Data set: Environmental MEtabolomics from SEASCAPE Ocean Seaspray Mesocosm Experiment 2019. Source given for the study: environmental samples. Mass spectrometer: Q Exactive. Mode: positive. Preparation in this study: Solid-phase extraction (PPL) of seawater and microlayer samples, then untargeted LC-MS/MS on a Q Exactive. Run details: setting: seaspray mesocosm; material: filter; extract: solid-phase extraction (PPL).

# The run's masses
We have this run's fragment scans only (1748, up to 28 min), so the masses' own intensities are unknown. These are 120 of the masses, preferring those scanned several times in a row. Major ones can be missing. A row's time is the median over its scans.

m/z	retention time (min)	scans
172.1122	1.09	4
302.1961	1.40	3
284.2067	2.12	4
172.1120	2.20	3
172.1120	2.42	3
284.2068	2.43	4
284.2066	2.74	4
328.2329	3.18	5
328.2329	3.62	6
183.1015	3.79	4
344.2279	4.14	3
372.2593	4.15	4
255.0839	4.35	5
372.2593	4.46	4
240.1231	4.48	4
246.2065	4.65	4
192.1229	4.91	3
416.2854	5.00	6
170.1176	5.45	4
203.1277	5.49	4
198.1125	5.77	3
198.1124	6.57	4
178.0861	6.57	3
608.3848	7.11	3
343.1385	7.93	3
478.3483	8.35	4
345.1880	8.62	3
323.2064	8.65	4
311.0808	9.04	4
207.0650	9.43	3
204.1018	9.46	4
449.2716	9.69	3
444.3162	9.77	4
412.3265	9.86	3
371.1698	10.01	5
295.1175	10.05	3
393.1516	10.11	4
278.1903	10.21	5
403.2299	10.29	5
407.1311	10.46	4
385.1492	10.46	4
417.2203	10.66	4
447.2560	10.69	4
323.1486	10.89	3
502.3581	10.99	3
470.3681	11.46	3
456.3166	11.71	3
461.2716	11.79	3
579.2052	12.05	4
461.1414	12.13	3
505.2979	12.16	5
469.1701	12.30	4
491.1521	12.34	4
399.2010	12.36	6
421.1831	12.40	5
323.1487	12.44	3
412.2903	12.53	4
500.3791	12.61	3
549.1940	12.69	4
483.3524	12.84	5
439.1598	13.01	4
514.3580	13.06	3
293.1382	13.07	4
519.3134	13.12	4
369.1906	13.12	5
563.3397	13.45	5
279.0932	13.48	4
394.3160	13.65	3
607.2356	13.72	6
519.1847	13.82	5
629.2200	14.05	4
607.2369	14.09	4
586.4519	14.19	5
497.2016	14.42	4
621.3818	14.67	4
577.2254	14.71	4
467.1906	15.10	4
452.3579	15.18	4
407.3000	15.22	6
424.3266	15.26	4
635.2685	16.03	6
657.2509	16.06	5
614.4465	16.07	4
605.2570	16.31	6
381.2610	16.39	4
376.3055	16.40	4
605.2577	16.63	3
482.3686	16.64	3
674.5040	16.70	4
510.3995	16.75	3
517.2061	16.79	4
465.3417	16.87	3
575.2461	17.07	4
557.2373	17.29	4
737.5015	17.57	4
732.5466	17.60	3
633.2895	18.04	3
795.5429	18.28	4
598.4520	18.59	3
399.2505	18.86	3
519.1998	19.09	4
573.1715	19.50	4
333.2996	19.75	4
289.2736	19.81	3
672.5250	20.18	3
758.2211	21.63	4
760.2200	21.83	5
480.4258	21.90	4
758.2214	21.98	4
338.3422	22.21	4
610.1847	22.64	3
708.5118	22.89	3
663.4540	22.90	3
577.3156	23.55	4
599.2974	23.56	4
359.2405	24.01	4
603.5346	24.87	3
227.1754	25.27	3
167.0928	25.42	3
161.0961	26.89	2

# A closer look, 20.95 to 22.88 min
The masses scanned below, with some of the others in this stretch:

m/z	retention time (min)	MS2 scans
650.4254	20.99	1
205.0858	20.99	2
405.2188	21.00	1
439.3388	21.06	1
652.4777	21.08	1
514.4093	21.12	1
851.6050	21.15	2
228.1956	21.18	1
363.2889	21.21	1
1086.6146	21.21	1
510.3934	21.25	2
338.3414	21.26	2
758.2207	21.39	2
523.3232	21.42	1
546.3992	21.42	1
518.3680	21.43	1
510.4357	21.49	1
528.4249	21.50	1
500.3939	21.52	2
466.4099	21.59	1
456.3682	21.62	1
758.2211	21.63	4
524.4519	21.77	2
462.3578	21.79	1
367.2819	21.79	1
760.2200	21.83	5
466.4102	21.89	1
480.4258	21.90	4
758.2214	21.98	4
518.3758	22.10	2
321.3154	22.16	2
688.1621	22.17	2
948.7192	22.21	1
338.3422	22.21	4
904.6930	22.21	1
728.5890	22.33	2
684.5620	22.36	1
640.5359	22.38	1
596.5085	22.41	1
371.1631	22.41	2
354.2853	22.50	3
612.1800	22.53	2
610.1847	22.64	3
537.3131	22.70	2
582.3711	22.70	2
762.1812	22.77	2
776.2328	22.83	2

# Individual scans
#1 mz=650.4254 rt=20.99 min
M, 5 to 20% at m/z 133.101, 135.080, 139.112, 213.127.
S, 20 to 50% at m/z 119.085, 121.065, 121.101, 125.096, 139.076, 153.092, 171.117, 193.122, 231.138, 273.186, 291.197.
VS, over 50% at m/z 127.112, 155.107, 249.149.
C36H60NO9+; most likely C36H56O9 as [M+NH4]+. No structure assigned.
Peaks: 249.149 = C15H21O3+; 231.138 = C15H19O2+; 213.127 = C15H17O+; 193.122 = C12H17O2+; 171.117 = C13H15+; 155.107 = C9H15O2+; 153.092 = C9H13O2+; 139.112 = C9H15O+; 139.076 = C8H11O2+; 135.080 = C9H11O+; 133.101 = C10H13+; 127.112 = C8H15O+; 125.096 = C8H13O+; 121.101 = C9H13+; 121.065 = C8H9O+; 119.085 = C9H11+

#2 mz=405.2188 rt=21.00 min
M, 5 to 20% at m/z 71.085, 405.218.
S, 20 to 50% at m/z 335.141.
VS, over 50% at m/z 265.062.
C23H34O4P+; most likely C23H33O4P as [M+H]+. No structure assigned. Class: Organic phosphoric acids and derivatives.
Peaks: 405.218 = C23H34O4P+ precursor; 335.141 = C18H24O4P+ loss of C5H10; 265.062 = C13H14O4P+ loss of C10H20; 71.085 = C5H11+
Chance of each structure for C23H33O4P [M+H]+: CCC(C)(C)c1ccc(OP(=O)(OC)Oc2ccc(C(C)(C)CC)cc2)cc1 (in silico): 17%; other: 83%

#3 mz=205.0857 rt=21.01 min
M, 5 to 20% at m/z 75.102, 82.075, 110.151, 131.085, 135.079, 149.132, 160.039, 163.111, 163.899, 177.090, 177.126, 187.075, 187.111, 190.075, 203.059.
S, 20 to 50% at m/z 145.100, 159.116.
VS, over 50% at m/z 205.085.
Tentative composition C12H13O3+.

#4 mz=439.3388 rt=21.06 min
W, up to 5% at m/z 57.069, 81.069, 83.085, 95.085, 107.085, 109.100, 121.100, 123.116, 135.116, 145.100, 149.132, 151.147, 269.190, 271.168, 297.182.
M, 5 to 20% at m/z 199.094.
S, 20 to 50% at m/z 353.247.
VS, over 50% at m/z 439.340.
By mass alone: 149.132 C11H17+, 83.085 C6H11+, 57.069 C4H9+.

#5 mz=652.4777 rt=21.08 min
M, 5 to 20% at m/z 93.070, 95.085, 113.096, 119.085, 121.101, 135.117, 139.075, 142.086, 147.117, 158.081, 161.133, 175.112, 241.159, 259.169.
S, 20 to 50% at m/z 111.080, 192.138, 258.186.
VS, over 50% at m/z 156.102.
By mass alone: 161.133 C12H17+, 158.081 C7H12NO3+, 156.102 C8H14NO2+, 147.117 C11H15+, 142.086 C7H12NO2+, 121.101 C9H13+, 119.085 C9H11+, 113.096 C7H13O+, 111.080 C7H11O+, 95.085 C7H11+, 93.070 C7H9+.

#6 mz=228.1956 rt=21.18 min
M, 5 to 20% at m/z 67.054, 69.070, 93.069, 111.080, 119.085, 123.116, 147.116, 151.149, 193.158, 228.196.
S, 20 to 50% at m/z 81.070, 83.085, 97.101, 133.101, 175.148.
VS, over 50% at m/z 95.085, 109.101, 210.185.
Composition C13H26NO2+; not identified further. Class: Fatty Acyls.
Peaks: 228.196 = C13H26NO2+ precursor; 210.185 = C13H24NO+ loss of H2O; 193.158 = C13H21O+ loss of H2O + NH3; 175.148 = C13H19+ loss of 2 H2O + NH3; 147.116 = C11H15+; 133.101 = C10H13+; 123.116 = C9H15+ loss of C4H11NO2; 119.085 = C9H11+; 111.080 = C7H11O+ loss of C6H15NO; 109.101 = C8H13+ loss of C5H13NO2; 97.101 = C7H13+ loss of C6H13NO2; 95.085 = C7H11+ loss of C6H15NO2; 93.069 = C7H9+; 83.085 = C6H11+ loss of C7H15NO2; 81.070 = C6H9+ loss of C7H17NO2; 69.070 = C5H9+ loss of C8H17NO2; 67.054 = C5H7+ loss of C8H19NO2

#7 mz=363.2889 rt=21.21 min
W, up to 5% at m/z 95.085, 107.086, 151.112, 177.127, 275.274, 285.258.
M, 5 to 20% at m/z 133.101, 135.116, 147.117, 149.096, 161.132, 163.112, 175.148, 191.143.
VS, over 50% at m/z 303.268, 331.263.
Composition C23H39O3+; not identified further.
Peaks: 331.263 = C22H35O2+ loss of CH4O; 303.268 = C21H35O+ loss of C2H4O2; 285.258 = C21H33+ loss of C2H6O3; 275.274 = C20H35+ loss of C3H4O3; 191.143 = C13H19O+ loss of C10H20O2; 177.127 = C12H17O+ loss of C11H22O2; 175.148 = C13H19+ loss of C10H20O3; 163.112 = C11H15O+; 161.132 = C12H17+; 151.112 = C10H15O+; 149.096 = C10H13O+; 147.117 = C11H15+; 135.116 = C10H15+; 133.101 = C10H13+; 107.086 = C8H11+; 95.085 = C7H11+

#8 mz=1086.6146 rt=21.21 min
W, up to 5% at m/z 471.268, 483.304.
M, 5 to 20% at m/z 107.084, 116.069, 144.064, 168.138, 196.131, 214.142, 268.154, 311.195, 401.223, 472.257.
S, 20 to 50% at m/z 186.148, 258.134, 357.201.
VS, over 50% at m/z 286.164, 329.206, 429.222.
C51H88N7O18+; most likely C51H84N6O18 as [M+NH4]+. No structure assigned.
Peaks: 483.304 = C37H39+; 471.268 = C35H35O+; 401.223 = C14H33N4O9+; 357.201 = C17H29N2O6+; 329.206 = C16H29N2O5+; 311.195 = C16H27N2O4+; 286.164 = C14H24NO5+; 268.154 = C14H22NO4+; 196.131 = C7H14N7+; 186.148 = C10H20NO2+; 168.138 = C10H18NO+; 107.084 = C8H11+

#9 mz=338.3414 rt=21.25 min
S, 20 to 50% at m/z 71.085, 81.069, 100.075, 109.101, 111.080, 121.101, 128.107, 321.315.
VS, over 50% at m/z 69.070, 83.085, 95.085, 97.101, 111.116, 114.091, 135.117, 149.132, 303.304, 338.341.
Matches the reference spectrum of FA 22:1 amide: C22H43NO, ion [M+H]+.
Peaks: 338.341 = C22H44NO+ precursor; 321.315 = C22H41O+ loss of NH3; 303.304 = C22H39+ loss of H2O + NH3; 149.132 = C11H17+; 135.117 = C10H15+; 128.107 = C7H14NO+; 121.101 = C9H13+; 114.091 = C6H12NO+; 111.116 = C8H15+; 111.080 = C7H11O+; 109.101 = C8H13+; 100.075 = C5H10NO+; 97.101 = C7H13+; 95.085 = C7H11+; 83.085 = C6H11+; 81.069 = C6H9+; 71.085 = C5H11+; 69.070 = C5H9+

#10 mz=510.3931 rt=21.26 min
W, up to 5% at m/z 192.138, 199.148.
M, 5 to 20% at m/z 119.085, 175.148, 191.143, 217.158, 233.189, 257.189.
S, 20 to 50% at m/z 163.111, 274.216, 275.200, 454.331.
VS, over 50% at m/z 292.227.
C33H52NO3+; most likely C33H51NO3 as [M+H]+. No structure assigned.
Peaks: 454.331 = C29H44NO3+ loss of C4H8; 292.227 = C18H30NO2+; 275.200 = C18H27O2+; 274.216 = C18H28NO+; 257.189 = C18H25O+; 233.189 = C16H25O+; 217.158 = C15H21O+; 199.148 = C15H19+; 192.138 = C12H18NO+; 191.143 = C13H19O+; 175.148 = C13H19+; 163.111 = C11H15O+; 119.085 = C9H11+

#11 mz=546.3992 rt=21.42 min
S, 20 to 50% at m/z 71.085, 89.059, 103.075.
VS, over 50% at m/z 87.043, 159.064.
Tentative composition C29H56NO8+.
Peaks: 103.075 = C5H11O2+; 87.043 = C4H7O2+; 71.085 = C5H11+
Chance of each structure for C29H52O8 [M+NH4]+: CCCCCCCCCc1ccc(OCCOCCOCCOCCOCCOCCOCCO)cc1: 16%; other: 84%

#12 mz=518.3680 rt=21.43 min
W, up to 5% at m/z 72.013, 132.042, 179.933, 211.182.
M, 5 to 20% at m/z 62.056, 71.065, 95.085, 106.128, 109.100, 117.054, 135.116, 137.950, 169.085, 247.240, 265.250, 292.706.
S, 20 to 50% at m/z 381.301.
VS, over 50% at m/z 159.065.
[M+NH4]+ of C27H48O8; a weak lead is 2,3-diacetyloxypropyl 12-acetyloxyoctadecanoate, CCCCCCC(CCCCCCCCCCC(=O)OCC(COC(C)=O)OC(C)=O)OC(C)=O or something close to it. This ion alone may not settle the call.
Peaks: 169.085 = C9H13O3+; 159.065 = C7H11O4+; 135.116 = C10H15+; 117.054 = C5H9O3+; 109.100 = C8H13+; 95.085 = C7H11+

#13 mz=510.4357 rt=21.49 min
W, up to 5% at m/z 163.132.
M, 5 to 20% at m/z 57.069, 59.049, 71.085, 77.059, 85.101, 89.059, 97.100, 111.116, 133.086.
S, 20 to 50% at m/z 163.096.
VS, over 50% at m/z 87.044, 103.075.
C27H60NO7+; most likely C27H56O7 as [M+NH4]+. No structure assigned.
Peaks: 163.132 = C8H19O3+; 163.096 = C7H15O4+; 111.116 = C8H15+; 103.075 = C5H11O2+; 97.100 = C7H13+; 87.044 = C4H7O2+; 85.101 = C6H13+; 77.059 = C3H9O2+; 71.085 = C5H11+; 59.049 = C3H7O+; 57.069 = C4H9+

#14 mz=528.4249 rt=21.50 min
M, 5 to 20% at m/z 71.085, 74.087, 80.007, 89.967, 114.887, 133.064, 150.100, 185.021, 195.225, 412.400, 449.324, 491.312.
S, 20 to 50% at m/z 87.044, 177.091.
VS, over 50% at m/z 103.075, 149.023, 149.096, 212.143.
By mass alone: 149.096 C10H13O+, 103.075 C5H11O2+, 87.044 C4H7O2+, 71.085 C5H11+.

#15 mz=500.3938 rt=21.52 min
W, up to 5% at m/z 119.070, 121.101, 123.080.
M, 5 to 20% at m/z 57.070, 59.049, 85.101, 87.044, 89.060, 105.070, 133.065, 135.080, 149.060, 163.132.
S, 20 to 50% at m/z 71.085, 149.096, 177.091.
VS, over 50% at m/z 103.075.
Composition C28H54NO6+; not identified further. Class: Phenol ethers.
Peaks: 177.091 = C11H13O2+; 163.132 = C8H19O3+; 149.096 = C10H13O+; 149.060 = C9H9O2+; 135.080 = C9H11O+; 133.065 = C9H9O+; 123.080 = C8H11O+; 121.101 = C9H13+; 119.070 = C5H11O3+; 105.070 = C8H9+; 103.075 = C5H11O2+; 87.044 = C4H7O2+; 85.101 = C6H13+; 71.085 = C5H11+; 59.049 = C3H7O+; 57.070 = C4H9+

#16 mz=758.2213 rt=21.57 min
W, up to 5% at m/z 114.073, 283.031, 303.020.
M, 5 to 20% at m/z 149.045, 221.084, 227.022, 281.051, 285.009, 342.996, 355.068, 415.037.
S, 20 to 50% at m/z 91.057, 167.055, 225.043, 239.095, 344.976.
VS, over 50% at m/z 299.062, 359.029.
Likely siloxane background ion.

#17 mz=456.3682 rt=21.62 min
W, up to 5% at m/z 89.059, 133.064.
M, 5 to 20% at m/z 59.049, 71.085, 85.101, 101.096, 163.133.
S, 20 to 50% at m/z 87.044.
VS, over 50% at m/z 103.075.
Precursor ion composition C26H50NO5+; no structure assigned.
Peaks: 163.133 = C8H19O3+; 133.064 = C9H9O+; 103.075 = C5H11O2+; 101.096 = C6H13O+; 87.044 = C4H7O2+; 85.101 = C6H13+; 71.085 = C5H11+; 59.049 = C3H7O+

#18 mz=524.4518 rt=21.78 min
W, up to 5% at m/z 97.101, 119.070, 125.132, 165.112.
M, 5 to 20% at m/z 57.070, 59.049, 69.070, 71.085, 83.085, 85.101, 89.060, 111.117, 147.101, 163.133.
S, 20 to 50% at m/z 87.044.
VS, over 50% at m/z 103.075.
C28H62NO7+; most likely C28H58O7 as [M+NH4]+. No structure assigned. Class: Organooxygen compounds.
Peaks: 165.112 = C7H17O4+; 163.133 = C8H19O3+; 147.101 = C7H15O3+; 125.132 = C9H17+; 119.070 = C5H11O3+; 111.117 = C8H15+; 103.075 = C5H11O2+; 97.101 = C7H13+; 87.044 = C4H7O2+; 85.101 = C6H13+; 83.085 = C6H11+; 71.085 = C5H11+; 69.070 = C5H9+; 59.049 = C3H7O+; 57.070 = C4H9+
Chance of each structure for C28H58O7 [M+NH4]+: CCCCCCCCCCCCCCCOCCOCCOCCOCCOCCOCCOC: 49%; other: 51%

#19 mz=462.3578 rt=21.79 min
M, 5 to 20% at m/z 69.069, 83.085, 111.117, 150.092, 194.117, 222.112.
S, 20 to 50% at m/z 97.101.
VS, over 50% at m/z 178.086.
Composition C28H48NO4+; not identified further.
Peaks: 222.112 = C12H16NO3+; 194.117 = C11H16NO2+; 178.086 = C10H12NO2+; 150.092 = C9H12NO+; 111.117 = C8H15+; 97.101 = C7H13+; 83.085 = C6H11+; 69.069 = C5H9+

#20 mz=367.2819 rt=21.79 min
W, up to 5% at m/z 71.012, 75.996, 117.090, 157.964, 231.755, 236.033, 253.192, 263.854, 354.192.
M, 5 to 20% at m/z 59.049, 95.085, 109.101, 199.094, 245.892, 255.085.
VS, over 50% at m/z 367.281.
Tentative composition C20H40NaO4+.
Peaks: 367.281 = C20H40NaO4+ precursor; 199.094 = C8H16NaO4+ loss of C12H24; 117.090 = C6H13O2+; 109.101 = C8H13+; 95.085 = C7H11+; 71.012 = C3H3O2+; 59.049 = C3H7O+
Chance of each structure for C20H40O4 [M+Na]+: Solutol HS 15, CCCCCCC(O)CCCCCCCCCCC(=O)OCCO: 14%; 2-(2-hydroxyethoxy)ethyl hexadecanoate, CCCCCCCCCCCCCCCC(=O)OCCOCCO: 5%; 10,20-Dihydroxyeicosanoic acid, O=C(O)CCCCCCCCC(O)CCCCCCCCCCO: 4%; other: 77%

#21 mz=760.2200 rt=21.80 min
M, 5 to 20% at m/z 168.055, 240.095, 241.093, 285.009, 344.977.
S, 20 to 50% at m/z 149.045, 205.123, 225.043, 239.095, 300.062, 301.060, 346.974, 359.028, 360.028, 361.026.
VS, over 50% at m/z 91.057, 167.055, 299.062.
Likely siloxane background ion.

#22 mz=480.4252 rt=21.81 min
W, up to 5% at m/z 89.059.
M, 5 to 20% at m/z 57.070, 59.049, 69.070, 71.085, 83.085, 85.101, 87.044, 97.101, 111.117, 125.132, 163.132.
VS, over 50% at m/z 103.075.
Tentative composition C26H58NO6+.
Peaks: 163.132 = C8H19O3+; 125.132 = C9H17+; 111.117 = C8H15+; 103.075 = C5H11O2+; 97.101 = C7H13+; 87.044 = C4H7O2+; 85.101 = C6H13+; 83.085 = C6H11+; 71.085 = C5H11+; 69.070 = C5H9+; 59.049 = C3H7O+; 57.070 = C4H9+

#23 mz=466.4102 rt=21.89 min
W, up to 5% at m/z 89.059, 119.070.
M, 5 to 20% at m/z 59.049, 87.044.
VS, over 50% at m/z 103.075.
Tentative composition C25H56NO6+. This spectrum alone may not be enough to confirm it.
Peaks: 119.070 = C5H11O3+; 103.075 = C5H11O2+; 87.044 = C4H7O2+; 59.049 = C3H7O+

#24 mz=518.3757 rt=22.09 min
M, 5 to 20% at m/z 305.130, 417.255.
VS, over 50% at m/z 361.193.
Ranked ion formulas (unconfirmed): C31H53NO3P+ 0.28.

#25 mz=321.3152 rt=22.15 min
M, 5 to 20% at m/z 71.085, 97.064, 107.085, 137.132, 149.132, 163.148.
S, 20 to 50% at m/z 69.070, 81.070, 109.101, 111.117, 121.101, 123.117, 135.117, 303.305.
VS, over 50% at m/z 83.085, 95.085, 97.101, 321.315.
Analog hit: FA 18:1 | [M+H-H2O]+ | delta +56.0626 | +C4H8. Ion formula C22H41O+. Likely change: C4H8 more (longer chain).
Peaks: 321.315 = C22H41O+ precursor; 303.305 = C22H39+ loss of H2O; 163.148 = C12H19+ loss of C10H22O; 149.132 = C11H17+ loss of C11H24O; 137.132 = C10H17+ loss of C12H24O; 135.117 = C10H15+ loss of C12H26O; 123.117 = C9H15+ loss of C13H26O; 121.101 = C9H13+; 111.117 = C8H15+; 109.101 = C8H13+; 107.085 = C8H11+; 97.101 = C7H13+; 97.064 = C6H9O+; 95.085 = C7H11+; 83.085 = C6H11+; 81.070 = C6H9+; 71.085 = C5H11+; 69.070 = C5H9+

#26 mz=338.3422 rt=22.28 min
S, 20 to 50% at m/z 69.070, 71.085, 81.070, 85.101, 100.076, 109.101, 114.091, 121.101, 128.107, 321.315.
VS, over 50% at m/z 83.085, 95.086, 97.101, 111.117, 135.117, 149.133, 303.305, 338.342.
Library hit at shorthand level: FA 22:1 amide | C22H43NO | [M+H]+. Compound class: fatty acid amide.
Peaks: 338.342 = C22H44NO+ precursor; 321.315 = C22H41O+ loss of NH3; 303.305 = C22H39+ loss of H2O + NH3; 149.133 = C11H17+; 135.117 = C10H15+; 128.107 = C7H14NO+; 121.101 = C9H13+; 114.091 = C6H12NO+; 111.117 = C8H15+; 109.101 = C8H13+; 100.076 = C5H10NO+; 97.101 = C7H13+; 95.086 = C7H11+; 85.101 = C6H13+; 83.085 = C6H11+; 81.070 = C6H9+; 71.085 = C5H11+; 69.070 = C5H9+

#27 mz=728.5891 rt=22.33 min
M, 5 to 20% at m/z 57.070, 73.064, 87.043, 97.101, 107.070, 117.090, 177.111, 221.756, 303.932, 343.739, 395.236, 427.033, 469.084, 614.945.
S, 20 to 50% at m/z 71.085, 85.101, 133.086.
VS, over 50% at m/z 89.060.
[M+NH4]+ of C38H78O11; a weak lead is CCCCCCCCCCCCCCCCCCOCCOCCOCCOCCOCCOCCOCCOCCOCCOCCO or something close to it. Class: Organooxygen compounds.
Peaks: 117.090 = C6H13O2+; 107.070 = C4H11O3+; 97.101 = C7H13+; 87.043 = C4H7O2+; 85.101 = C6H13+; 73.064 = C4H9O+; 71.085 = C5H11+; 57.070 = C4H9+

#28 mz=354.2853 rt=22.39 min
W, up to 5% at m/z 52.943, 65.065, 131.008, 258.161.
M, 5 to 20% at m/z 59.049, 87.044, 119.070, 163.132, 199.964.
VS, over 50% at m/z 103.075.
By mass alone: 103.075 C5H11O2+, 87.044 C4H7O2+, 59.049 C3H7O+.

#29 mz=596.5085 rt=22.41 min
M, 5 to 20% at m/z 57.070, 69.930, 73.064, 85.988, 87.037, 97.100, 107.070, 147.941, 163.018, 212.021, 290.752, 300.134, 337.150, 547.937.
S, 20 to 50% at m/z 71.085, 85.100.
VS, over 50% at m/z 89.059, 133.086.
C32H70NO8+; most likely C32H66O8 as [M+NH4]+. No structure assigned. Class: Organooxygen compounds.
Peaks: 107.070 = C4H11O3+; 97.100 = C7H13+; 85.100 = C6H13+; 73.064 = C4H9O+; 71.085 = C5H11+; 57.070 = C4H9+
Chance of each structure for C32H66O8 [M+NH4]+: CCCCCCCCCCCCCCCCCCOCCOCCOCCOCCOCCOCCOCCO: 49%; other: 51%

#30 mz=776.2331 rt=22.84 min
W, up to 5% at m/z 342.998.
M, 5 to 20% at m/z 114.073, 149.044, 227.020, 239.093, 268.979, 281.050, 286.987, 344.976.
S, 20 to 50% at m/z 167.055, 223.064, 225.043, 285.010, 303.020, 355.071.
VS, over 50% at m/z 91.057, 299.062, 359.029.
Likely siloxane background ion.

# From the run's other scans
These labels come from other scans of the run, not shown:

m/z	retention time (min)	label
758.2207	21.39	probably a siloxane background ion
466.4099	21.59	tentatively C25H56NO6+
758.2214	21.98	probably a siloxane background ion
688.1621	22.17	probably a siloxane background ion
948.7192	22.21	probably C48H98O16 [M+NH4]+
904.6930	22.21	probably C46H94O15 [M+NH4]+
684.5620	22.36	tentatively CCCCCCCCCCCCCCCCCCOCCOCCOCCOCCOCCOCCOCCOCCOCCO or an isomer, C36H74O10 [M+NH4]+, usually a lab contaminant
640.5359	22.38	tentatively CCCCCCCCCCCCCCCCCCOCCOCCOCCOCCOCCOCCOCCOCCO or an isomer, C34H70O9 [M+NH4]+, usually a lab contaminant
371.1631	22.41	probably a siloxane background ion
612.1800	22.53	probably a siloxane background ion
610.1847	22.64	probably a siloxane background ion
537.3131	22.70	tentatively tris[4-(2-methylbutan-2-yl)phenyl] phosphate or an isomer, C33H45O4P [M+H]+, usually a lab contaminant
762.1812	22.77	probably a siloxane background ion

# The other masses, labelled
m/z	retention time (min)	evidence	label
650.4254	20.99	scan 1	probably C36H56O9 [M+NH4]+
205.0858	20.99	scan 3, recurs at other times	tentatively C12H13O3+ (perhaps background, or a peak's tail)
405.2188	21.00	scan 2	probably C23H33O4P [M+H]+
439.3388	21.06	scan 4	unknown
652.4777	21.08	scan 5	unknown
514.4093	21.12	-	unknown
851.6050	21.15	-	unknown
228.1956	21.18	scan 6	C13H26NO2+
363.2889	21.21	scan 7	C23H39O3+
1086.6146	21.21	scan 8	probably C51H84N6O18 [M+NH4]+
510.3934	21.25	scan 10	probably C33H51NO3 [M+H]+
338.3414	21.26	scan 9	putatively FA 22:1 amide, C22H43NO [M+H]+, usually a lab contaminant
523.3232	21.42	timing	probably [M+Na]+ of the molecule that gives 518.3680 (C27H48O8)
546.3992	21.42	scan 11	tentatively C29H56NO8+
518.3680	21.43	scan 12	tentatively 2,3-diacetyloxypropyl 12-acetyloxyoctadecanoate or an isomer, C27H48O8 [M+NH4]+
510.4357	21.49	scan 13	probably C27H56O7 [M+NH4]+
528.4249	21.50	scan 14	unknown
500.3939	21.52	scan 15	C28H54NO6+
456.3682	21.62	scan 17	C26H50NO5+
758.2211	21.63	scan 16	probably a siloxane background ion
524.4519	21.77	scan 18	probably C28H58O7 [M+NH4]+
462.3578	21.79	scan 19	C28H48NO4+
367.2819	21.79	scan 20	tentatively C20H40NaO4+
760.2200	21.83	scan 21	probably a siloxane background ion
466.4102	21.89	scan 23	tentatively C25H56NO6+
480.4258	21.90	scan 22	tentatively C26H58NO6+
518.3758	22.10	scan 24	unknown
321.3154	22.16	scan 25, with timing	probably [M+H-NH3]+ of the molecule that gives 338.3422 (putatively FA 22:1 amide), usually a lab contaminant
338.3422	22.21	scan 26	putatively FA 22:1 amide, C22H43NO [M+H]+, usually a lab contaminant
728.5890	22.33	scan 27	tentatively CCCCCCCCCCCCCCCCCCOCCOCCOCCOCCOCCOCCOCCOCCOCCOCCO or an isomer, C38H78O11 [M+NH4]+, usually a lab contaminant
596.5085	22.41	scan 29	probably C32H66O8 [M+NH4]+
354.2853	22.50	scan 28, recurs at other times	unknown (perhaps background, or a peak's tail)
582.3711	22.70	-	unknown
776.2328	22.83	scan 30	probably a siloxane background ion

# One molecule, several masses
- At 21.43 min, 2 masses probably come from one molecule, tentatively 2,3-diacetyloxypropyl 12-acetyloxyoctadecanoate or an isomer (C27H48O8): 518.3680 [M+NH4]+ and 523.3232 [M+Na]+.
- At 22.21 min, 2 masses probably come from one molecule, putatively FA 22:1 amide (C22H43NO), usually a lab contaminant: 338.3422 [M+H]+ and 321.3154 [M+H-NH3]+.